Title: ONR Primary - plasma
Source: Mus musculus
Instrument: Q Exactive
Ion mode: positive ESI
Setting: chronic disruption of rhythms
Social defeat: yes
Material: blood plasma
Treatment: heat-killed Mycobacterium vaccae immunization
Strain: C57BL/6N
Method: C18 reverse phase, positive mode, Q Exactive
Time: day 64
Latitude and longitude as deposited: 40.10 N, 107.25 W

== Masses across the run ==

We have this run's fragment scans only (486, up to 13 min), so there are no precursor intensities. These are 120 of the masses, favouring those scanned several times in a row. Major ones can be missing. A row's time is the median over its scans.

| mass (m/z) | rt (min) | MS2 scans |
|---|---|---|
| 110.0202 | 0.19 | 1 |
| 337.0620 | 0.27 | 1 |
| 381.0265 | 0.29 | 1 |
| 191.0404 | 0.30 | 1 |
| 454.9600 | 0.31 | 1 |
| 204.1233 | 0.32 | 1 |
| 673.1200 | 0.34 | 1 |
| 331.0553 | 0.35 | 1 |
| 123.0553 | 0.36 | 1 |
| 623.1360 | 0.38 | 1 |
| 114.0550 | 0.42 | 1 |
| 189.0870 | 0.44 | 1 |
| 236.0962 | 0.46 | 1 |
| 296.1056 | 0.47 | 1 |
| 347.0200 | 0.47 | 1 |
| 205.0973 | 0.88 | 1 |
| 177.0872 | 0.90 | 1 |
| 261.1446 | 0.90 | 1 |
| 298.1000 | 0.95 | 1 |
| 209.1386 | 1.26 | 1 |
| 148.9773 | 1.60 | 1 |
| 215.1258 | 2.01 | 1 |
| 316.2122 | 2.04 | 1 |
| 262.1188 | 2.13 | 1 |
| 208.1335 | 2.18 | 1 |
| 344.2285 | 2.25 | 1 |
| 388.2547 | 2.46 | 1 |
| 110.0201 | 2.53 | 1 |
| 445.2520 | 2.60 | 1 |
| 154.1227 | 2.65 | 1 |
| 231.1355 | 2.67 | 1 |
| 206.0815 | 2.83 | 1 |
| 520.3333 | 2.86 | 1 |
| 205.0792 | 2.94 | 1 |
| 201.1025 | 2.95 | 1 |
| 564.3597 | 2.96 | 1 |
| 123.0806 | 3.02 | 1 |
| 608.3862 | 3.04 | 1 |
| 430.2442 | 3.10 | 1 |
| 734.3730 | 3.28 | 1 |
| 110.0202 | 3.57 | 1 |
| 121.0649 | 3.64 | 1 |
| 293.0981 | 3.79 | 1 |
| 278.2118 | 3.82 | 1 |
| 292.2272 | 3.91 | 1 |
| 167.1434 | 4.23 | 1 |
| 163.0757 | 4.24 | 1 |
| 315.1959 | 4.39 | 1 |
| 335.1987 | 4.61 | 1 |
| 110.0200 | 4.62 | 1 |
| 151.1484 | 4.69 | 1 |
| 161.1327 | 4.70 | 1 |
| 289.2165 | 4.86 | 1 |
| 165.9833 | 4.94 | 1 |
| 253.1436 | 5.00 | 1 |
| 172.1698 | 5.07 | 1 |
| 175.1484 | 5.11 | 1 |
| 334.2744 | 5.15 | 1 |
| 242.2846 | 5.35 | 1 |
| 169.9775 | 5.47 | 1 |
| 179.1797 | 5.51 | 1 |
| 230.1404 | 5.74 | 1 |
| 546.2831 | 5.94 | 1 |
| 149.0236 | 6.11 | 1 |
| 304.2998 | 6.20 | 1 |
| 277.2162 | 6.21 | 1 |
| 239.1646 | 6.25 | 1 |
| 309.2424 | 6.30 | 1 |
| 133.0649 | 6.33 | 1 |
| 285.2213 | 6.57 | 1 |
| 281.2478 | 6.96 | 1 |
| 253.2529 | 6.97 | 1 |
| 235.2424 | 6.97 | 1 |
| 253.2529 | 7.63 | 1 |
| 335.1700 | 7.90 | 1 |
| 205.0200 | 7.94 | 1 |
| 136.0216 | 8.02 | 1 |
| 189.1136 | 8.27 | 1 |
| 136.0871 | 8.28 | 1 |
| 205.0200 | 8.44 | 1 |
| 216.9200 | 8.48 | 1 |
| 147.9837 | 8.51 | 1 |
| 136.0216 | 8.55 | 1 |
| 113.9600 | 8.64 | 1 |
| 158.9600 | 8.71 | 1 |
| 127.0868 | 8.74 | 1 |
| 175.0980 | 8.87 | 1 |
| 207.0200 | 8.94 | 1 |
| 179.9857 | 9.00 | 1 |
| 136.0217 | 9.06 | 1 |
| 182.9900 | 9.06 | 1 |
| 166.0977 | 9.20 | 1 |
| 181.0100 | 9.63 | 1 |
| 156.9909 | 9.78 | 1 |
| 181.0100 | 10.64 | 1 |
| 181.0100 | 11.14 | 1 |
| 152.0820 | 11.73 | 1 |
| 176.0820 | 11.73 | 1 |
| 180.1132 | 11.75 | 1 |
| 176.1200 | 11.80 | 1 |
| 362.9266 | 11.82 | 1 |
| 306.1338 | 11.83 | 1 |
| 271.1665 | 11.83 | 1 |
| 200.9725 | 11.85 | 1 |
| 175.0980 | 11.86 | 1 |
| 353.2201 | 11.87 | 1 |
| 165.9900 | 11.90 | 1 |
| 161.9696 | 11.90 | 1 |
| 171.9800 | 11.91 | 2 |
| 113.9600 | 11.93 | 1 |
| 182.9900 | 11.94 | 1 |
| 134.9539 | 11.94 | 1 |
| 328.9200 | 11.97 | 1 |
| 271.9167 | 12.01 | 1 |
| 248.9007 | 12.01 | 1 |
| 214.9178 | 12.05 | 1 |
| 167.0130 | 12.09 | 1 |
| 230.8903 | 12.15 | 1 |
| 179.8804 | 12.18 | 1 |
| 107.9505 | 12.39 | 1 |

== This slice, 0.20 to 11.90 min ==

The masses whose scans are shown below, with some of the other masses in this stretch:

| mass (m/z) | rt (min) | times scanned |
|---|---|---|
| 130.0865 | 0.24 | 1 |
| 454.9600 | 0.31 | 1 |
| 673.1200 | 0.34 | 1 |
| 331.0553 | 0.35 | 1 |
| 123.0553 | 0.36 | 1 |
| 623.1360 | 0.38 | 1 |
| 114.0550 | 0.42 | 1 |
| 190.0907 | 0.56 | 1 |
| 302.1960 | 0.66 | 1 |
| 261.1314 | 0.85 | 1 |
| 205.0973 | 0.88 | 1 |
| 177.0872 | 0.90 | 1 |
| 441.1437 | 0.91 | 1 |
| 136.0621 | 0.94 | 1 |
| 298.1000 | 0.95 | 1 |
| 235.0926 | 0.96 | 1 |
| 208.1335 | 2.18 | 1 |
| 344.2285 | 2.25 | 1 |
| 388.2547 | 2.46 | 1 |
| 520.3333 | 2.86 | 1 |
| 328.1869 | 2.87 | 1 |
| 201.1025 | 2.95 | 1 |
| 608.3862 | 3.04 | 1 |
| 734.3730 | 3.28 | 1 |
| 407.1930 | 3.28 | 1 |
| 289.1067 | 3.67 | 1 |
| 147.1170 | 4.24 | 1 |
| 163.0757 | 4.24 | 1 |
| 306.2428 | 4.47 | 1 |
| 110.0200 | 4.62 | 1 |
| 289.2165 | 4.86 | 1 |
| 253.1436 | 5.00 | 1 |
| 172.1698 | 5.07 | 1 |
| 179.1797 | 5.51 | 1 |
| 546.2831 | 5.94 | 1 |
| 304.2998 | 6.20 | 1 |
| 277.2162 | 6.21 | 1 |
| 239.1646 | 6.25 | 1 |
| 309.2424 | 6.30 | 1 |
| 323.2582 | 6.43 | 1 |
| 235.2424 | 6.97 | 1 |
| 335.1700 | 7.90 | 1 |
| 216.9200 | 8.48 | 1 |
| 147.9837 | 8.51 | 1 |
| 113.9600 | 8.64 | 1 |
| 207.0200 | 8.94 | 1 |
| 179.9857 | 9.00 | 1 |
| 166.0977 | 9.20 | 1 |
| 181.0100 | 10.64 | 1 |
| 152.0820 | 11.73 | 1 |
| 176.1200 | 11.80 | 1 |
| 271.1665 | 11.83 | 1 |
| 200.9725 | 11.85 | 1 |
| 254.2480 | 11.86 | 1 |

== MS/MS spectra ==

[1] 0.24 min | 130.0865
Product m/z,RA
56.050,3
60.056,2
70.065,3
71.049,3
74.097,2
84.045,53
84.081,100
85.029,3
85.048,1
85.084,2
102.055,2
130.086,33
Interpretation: Ion formula C6H12NO2+; adduct and structure open. Estimated probability 1.00. Class: Carboxylic acids and derivatives.
Peaks:
  m/z 84.045 C4H6NO+ (loss of C2H6O)
  m/z 84.081 C5H10N+ (loss of CH2O2)
  m/z 130.086 C6H12NO2+ (precursor)

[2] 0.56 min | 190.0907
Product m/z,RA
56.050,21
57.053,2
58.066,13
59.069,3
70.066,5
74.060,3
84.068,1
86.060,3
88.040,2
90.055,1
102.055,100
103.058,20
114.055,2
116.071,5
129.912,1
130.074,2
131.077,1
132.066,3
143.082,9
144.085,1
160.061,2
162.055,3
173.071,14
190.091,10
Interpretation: [M+H]+ of C7H12N2O4; best candidate, uncertain: 2-[3-(carboxymethyl)imidazolidin-1-yl]acetic acid, O=C(O)CN1CCN(CC(=O)O)C1. Estimated probability 0.58. Class: Carboxylic acids and derivatives. The selected precursor is its M+1 isotope peak.

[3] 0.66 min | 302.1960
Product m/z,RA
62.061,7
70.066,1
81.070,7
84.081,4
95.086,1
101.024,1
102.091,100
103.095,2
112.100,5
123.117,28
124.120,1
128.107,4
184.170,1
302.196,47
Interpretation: [M+H]+ of C15H27NO5; best candidate, uncertain: CC1(C)CC(OC(=O)CCC(=O)O)CC(C)(C)N1CCO. Estimated probability 0.66.
Peaks:
  m/z 62.061 C2H8NO+
  m/z 81.070 C6H9+
  m/z 102.091 C5H12NO+
  m/z 123.117 C9H15+
  m/z 302.196 C15H28NO5+ (precursor)
Chance of each structure for C15H27NO5 [M+H]+:
  CC1(C)CC(OC(=O)CCC(=O)O)CC(C)(C)N1CCO: 66%
  CC1(C)CC(O)CC(C)(C)N1CCOC(=O)CCC(=O)O: 5%
  CCON1C(C)(C)CC(OC(=O)CCC(=O)O)CC1(C)C: 4%
  CC(O)N1C(C)(C)CC(OC(=O)CCC(=O)O)CC1(C)C: 3%
  not listed: 22%

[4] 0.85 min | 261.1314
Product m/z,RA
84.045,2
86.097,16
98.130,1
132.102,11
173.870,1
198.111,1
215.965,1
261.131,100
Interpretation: Small ions: 132.102 C6H14NO2+, 86.097 C5H12N+, 84.045 C4H6NO+. Possible markers: 86.097 (leucine or isoleucine immonium), 84.045 (glutamate or glutamine fragment).

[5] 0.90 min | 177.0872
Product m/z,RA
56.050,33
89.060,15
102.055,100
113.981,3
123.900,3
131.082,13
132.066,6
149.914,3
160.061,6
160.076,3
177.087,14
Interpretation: [M+H]+ of C6H12N2O4, probably Ethylenediaminediacetic acid, O=C(O)CNCCNCC(=O)O. Estimated probability 0.71. Class: Carboxylic acids and derivatives.
Peaks:
  m/z 56.050 C3H6N+
  m/z 89.060 C4H9O2+ (loss of C2H4N2O2)
  m/z 102.055 C4H8NO2+ (*CCNCC(=O)O)
  m/z 131.082 C5H11N2O2+ (loss of CH2O2)
  m/z 132.066 C5H10NO3+ (loss of CH3NO)
  m/z 160.061 C6H10NO4+ (loss of NH3)
  m/z 177.087 C6H13N2O4+ (precursor)
Chance of each structure for C6H12N2O4 [M+H]+:
  Ethylenediaminediacetic acid, O=C(O)CNCCNCC(=O)O: 71%
  2-[2-aminoethyl(carboxymethyl)amino]acetic acid, NCCN(CC(=O)O)CC(=O)O: 11%
  not listed: 18%

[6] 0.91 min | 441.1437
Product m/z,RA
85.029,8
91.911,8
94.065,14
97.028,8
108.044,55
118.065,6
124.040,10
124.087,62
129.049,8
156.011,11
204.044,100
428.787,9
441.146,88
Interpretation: [M+H]+ of C18H24N4O7S, probably Cc1cc(C)nc(NS(=O)(=O)c2ccc(NC3OC(CO)C(O)C(O)C3O)cc2)n1. Estimated probability 0.71. Class: Benzene and substituted derivatives.
Peaks:
  m/z 85.029 C4H5O2+
  m/z 94.065 C6H8N+
  m/z 97.028 C5H5O2+
  m/z 108.044 C6H6NO+
  m/z 118.065 C8H8N+
  m/z 124.040 C6H6NO2+
  m/z 124.087 C6H10N3+ (*Nc1nc(C)cc(C)n1)
  m/z 129.049 C5H9N2S+
  m/z 156.011 C6H6NO2S+
  m/z 441.146 C18H25N4O7S+ (precursor)
Chance of each structure for C18H24N4O7S [M+H]+:
  Cc1cc(C)nc(NS(=O)(=O)c2ccc(NC3OC(CO)C(O)C(O)C3O)cc2)n1: 71%
  not listed: 29%

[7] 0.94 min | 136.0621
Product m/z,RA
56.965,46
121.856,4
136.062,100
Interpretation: Ion formula C5H6N5+; adduct and structure open. This scan alone may not settle the call.

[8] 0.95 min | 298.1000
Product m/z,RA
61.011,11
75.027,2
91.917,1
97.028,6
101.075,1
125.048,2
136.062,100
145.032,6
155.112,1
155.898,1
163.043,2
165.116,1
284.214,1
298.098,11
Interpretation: C11H16N5O3S+; most likely C11H15N5O3S as [M+H]+. No structure assigned. Estimated probability 0.70.
Peaks:
  m/z 61.011 C2H5S+
  m/z 97.028 C5H5O2+
  m/z 136.062 C5H6N5+
  m/z 145.032 C6H9O2S+
  m/z 298.098 C11H16N5O3S+ (precursor)
Chance of each structure for C11H15N5O3S [M+H]+:
  5'-methylthioadenosine, CSCC1OC(n2cnc3c(N)ncnc32)C(O)C1O: 19%
  CSC1C(O)C(CO)OC1n1cnc2c(N)ncnc21: 4%
  CC1(n2cnc3c(N)ncnc32)OC(CO)C(O)C1S: 3%
  not listed: 74%

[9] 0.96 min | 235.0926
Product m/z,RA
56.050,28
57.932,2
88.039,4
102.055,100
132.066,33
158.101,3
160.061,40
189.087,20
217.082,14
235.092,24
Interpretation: [M+H]+ of C8H14N2O6, probably Ethylenediaminetriacetic acid, O=C(O)CNCCN(CC(=O)O)CC(=O)O. Estimated probability 0.71. Class: Carboxylic acids and derivatives.
Peaks:
  m/z 56.050 C3H6N+
  m/z 102.055 C4H8NO2+ (*CCNCC(=O)O)
  m/z 132.066 C5H10NO3+
  m/z 160.061 C6H10NO4+ (*CCN(CC(=O)O)CC(=O)O)
  m/z 189.087 C7H13N2O4+ (loss of CH2O2)
  m/z 217.082 C8H13N2O5+ (loss of H2O)
  m/z 235.092 C8H15N2O6+ (precursor)
Chance of each structure for C8H14N2O6 [M+H]+:
  Ethylenediaminetriacetic acid, O=C(O)CNCCN(CC(=O)O)CC(=O)O: 71%
  not listed: 29%

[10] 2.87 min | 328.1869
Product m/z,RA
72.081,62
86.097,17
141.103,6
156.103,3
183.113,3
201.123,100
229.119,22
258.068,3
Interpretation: Ion formula C15H26N3O5+; adduct and structure open. Estimated probability 0.93.
Peaks:
  m/z 72.081 C4H10N+
  m/z 86.097 C5H12N+
  m/z 141.103 C7H13N2O+
  m/z 201.123 C9H17N2O3+
  m/z 229.119 C10H17N2O4+ (loss of C5H9NO)

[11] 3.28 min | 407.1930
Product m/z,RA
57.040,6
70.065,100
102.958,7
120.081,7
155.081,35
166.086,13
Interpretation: C19H27N4O6+; most likely C19H26N4O6 as [M+H]+. No structure assigned. Estimated probability 0.98. Class: Polypeptides.
Peaks:
  m/z 70.065 C4H8N+
  m/z 120.081 C8H10N+
  m/z 155.081 C7H11N2O2+
  m/z 166.086 C9H12NO2+
Chance of each structure for C19H26N4O6 [M+H]+:
  O=C(CNC(=O)C1CCCN1)NC(CO)C(=O)NC(Cc1ccccc1)C(=O)O (in silico): 19%
  not listed: 81%

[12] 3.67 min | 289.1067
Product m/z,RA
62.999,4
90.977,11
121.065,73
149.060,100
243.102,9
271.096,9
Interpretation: C16H17O5+; most likely C16H16O5 as [M+H]+. No structure assigned. Estimated probability 0.93.
Peaks:
  m/z 121.065 C8H9O+
  m/z 149.060 C9H9O2+
  m/z 243.102 C15H15O3+ (loss of CH2O2)
  m/z 271.096 C16H15O4+ (loss of H2O)

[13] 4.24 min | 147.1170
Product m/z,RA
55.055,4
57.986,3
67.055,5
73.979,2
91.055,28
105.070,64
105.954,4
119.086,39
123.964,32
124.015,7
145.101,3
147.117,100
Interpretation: Ion formula C11H15+; adduct and structure open. Estimated probability 1.00.
Peaks:
  m/z 55.055 C4H7+ (loss of C7H8)
  m/z 67.055 C5H7+ (loss of C6H8)
  m/z 91.055 C7H7+ (loss of C4H8)
  m/z 105.070 C8H9+ (loss of C3H6)
  m/z 119.086 C9H11+ (loss of C2H4)
  m/z 147.117 C11H15+ (precursor)

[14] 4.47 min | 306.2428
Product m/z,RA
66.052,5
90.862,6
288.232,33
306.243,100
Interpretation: Ion formula C19H32NO2+; adduct and structure open. Estimated probability 0.98.
Peaks:
  m/z 288.232 C19H30NO+ (loss of H2O)
  m/z 306.243 C19H32NO2+ (precursor)

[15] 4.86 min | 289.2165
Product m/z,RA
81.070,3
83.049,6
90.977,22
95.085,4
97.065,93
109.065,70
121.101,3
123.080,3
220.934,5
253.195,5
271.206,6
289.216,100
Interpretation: Putatively Testosterone (C19H28O2, [M+H]+): CC12CCC(=O)C=C1CCC1C2CCC2(C)C(O)CCC12. (Lipids and lipid-like molecules > Steroids and steroid derivatives).
Peaks:
  m/z 81.070 C6H9+
  m/z 83.049 C5H7O+
  m/z 95.085 C7H11+
  m/z 97.065 C6H9O+
  m/z 109.065 C7H9O+
  m/z 121.101 C9H13+
  m/z 123.080 C8H11O+
  m/z 253.195 C19H25+ (loss of 2 H2O)
  m/z 271.206 C19H27O+ (loss of H2O)
  m/z 289.216 C19H29O2+ (precursor)

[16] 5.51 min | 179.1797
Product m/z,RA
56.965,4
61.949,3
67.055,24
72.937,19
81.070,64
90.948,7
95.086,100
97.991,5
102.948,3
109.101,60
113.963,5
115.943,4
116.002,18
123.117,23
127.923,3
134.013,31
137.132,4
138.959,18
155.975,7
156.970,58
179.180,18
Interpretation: Ion formula C13H23+; adduct and structure open. Estimated probability 0.97.
Peaks:
  m/z 67.055 C5H7+
  m/z 81.070 C6H9+ (loss of C7H14)
  m/z 95.086 C7H11+ (loss of C6H12)
  m/z 109.101 C8H13+ (loss of C5H10)
  m/z 123.117 C9H15+ (loss of C4H8)
  m/z 137.132 C10H17+ (loss of C3H6)
  m/z 179.180 C13H23+ (precursor)

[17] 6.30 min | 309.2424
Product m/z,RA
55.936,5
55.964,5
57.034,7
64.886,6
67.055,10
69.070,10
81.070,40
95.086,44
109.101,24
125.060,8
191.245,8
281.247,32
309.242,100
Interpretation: Ion formula C19H33O3+; adduct and structure open. Estimated probability 0.99.
Peaks:
  m/z 57.034 C3H5O+
  m/z 67.055 C5H7+
  m/z 69.070 C5H9+
  m/z 81.070 C6H9+
  m/z 95.086 C7H11+
  m/z 109.101 C8H13+
  m/z 125.060 C7H9O2+
  m/z 281.247 C18H33O2+ (loss of CO)
  m/z 309.242 C19H33O3+ (precursor)

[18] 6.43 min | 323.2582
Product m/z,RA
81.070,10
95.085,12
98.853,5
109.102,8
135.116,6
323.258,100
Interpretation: Ion formula C20H35O3+; adduct and structure open. Estimated probability 1.00.
Peaks:
  m/z 81.070 C6H9+
  m/z 95.085 C7H11+
  m/z 109.102 C8H13+
  m/z 135.116 C10H15+
  m/z 323.258 C20H35O3+ (precursor)
Chance of each structure for C20H34O3 [M+H]+:
  CC1=CC(O)CC(C)(O)C=CC(C(C)C)CCC2(C)OC2CC1: 7%
  isoincensole oxide, CC1=CCC2(C(C)C)CCC(C)(O2)C2CCC(C)(O2)C(O)CC1: 5%
  CC1C=CC2(C)CCC(C(C)(C)O)C2C(O)CC2OC2(C)CC1: 4%
  not listed: 84%

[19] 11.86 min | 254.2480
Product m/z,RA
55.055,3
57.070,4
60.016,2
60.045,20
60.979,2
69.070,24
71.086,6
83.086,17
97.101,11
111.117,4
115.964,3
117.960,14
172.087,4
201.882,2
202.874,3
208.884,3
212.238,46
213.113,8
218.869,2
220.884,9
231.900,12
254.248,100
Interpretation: Ion formula C16H32NO+; adduct and structure open. Estimated probability 1.00.
Peaks:
  m/z 55.055 C4H7+
  m/z 57.070 C4H9+
  m/z 60.045 C2H6NO+
  m/z 69.070 C5H9+
  m/z 71.086 C5H11+
  m/z 83.086 C6H11+
  m/z 97.101 C7H13+
  m/z 111.117 C8H15+
  m/z 212.238 C14H30N+ (loss of C2H2O)
  m/z 254.248 C16H32NO+ (precursor)
Chance of each structure:
  N-[(Z)-tetradec-9-enyl]acetamide, CCCCC=CCCCCCCCCNC(C)=O as [M+H]+: 19%
  N-(3-hydroxytetradecan-2-yl)acetamide, CCCCCCCCCCCC(O)C(C)NC(C)=O as [M+H-H2O]+: 4%
  not listed: 77%

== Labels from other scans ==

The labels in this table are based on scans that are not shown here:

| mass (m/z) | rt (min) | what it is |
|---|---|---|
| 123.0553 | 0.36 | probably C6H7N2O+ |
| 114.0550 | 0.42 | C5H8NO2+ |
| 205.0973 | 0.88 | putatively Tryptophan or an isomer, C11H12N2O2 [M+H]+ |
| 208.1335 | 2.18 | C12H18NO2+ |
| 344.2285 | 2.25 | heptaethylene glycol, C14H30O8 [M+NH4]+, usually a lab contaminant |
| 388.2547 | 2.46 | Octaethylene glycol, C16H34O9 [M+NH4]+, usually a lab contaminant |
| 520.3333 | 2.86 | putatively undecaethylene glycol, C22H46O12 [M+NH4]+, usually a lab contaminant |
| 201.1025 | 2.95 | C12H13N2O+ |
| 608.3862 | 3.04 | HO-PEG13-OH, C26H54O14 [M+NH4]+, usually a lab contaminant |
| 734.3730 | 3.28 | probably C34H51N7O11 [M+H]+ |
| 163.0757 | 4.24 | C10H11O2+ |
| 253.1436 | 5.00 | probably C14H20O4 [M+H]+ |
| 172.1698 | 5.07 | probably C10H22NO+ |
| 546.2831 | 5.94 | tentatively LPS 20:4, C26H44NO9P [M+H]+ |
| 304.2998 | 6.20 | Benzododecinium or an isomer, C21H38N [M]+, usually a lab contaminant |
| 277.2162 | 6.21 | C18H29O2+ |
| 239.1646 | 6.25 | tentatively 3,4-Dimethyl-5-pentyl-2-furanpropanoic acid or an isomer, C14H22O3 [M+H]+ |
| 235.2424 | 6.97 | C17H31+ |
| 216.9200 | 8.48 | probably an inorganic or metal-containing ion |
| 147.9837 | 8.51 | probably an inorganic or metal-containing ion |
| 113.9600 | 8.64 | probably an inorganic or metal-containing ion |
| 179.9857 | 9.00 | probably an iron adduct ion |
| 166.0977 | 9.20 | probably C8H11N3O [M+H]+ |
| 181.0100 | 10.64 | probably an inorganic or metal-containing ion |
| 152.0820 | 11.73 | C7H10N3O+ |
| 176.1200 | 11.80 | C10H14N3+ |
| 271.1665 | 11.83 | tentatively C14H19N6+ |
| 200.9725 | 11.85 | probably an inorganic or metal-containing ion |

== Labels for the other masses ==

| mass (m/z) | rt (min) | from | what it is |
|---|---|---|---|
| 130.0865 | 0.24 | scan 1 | C6H12NO2+ |
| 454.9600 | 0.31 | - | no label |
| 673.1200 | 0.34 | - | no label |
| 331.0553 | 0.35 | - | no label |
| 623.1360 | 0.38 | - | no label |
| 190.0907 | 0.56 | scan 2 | perhaps an isotope peak of C7H13N2O4+ |
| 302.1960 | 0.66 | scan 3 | tentatively CC1(C)CC(OC(=O)CCC(=O)O)CC(C)(C)N1CCO, C15H27NO5 [M+H]+, usually a lab contaminant |
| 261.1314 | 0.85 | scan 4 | no label |
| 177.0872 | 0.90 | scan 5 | likely Ethylenediaminediacetic acid, C6H12N2O4 [M+H]+ |
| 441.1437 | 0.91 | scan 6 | likely Cc1cc(C)nc(NS(=O)(=O)c2ccc(NC3OC(CO)C(O)C(O)C3O)cc2)n1, C18H24N4O7S [M+H]+ |
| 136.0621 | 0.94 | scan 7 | probably C5H6N5+ |
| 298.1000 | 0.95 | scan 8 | probably C11H15N5O3S [M+H]+ |
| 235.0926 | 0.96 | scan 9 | likely Ethylenediaminetriacetic acid, C8H14N2O6 [M+H]+ |
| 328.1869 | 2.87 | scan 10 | C15H26N3O5+ |
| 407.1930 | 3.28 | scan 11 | probably C19H26N4O6 [M+H]+ |
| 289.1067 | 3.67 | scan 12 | probably C16H16O5 [M+H]+ |
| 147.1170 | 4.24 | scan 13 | C11H15+ |
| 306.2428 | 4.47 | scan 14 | C19H32NO2+ |
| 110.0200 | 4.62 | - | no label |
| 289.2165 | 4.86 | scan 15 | putatively Testosterone, C19H28O2 [M+H]+ |
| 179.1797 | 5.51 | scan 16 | C13H23+ |
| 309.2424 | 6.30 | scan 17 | C19H33O3+ |
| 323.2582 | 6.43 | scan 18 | C20H35O3+ |
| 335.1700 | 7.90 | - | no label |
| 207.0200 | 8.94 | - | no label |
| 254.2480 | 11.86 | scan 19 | C16H32NO+ |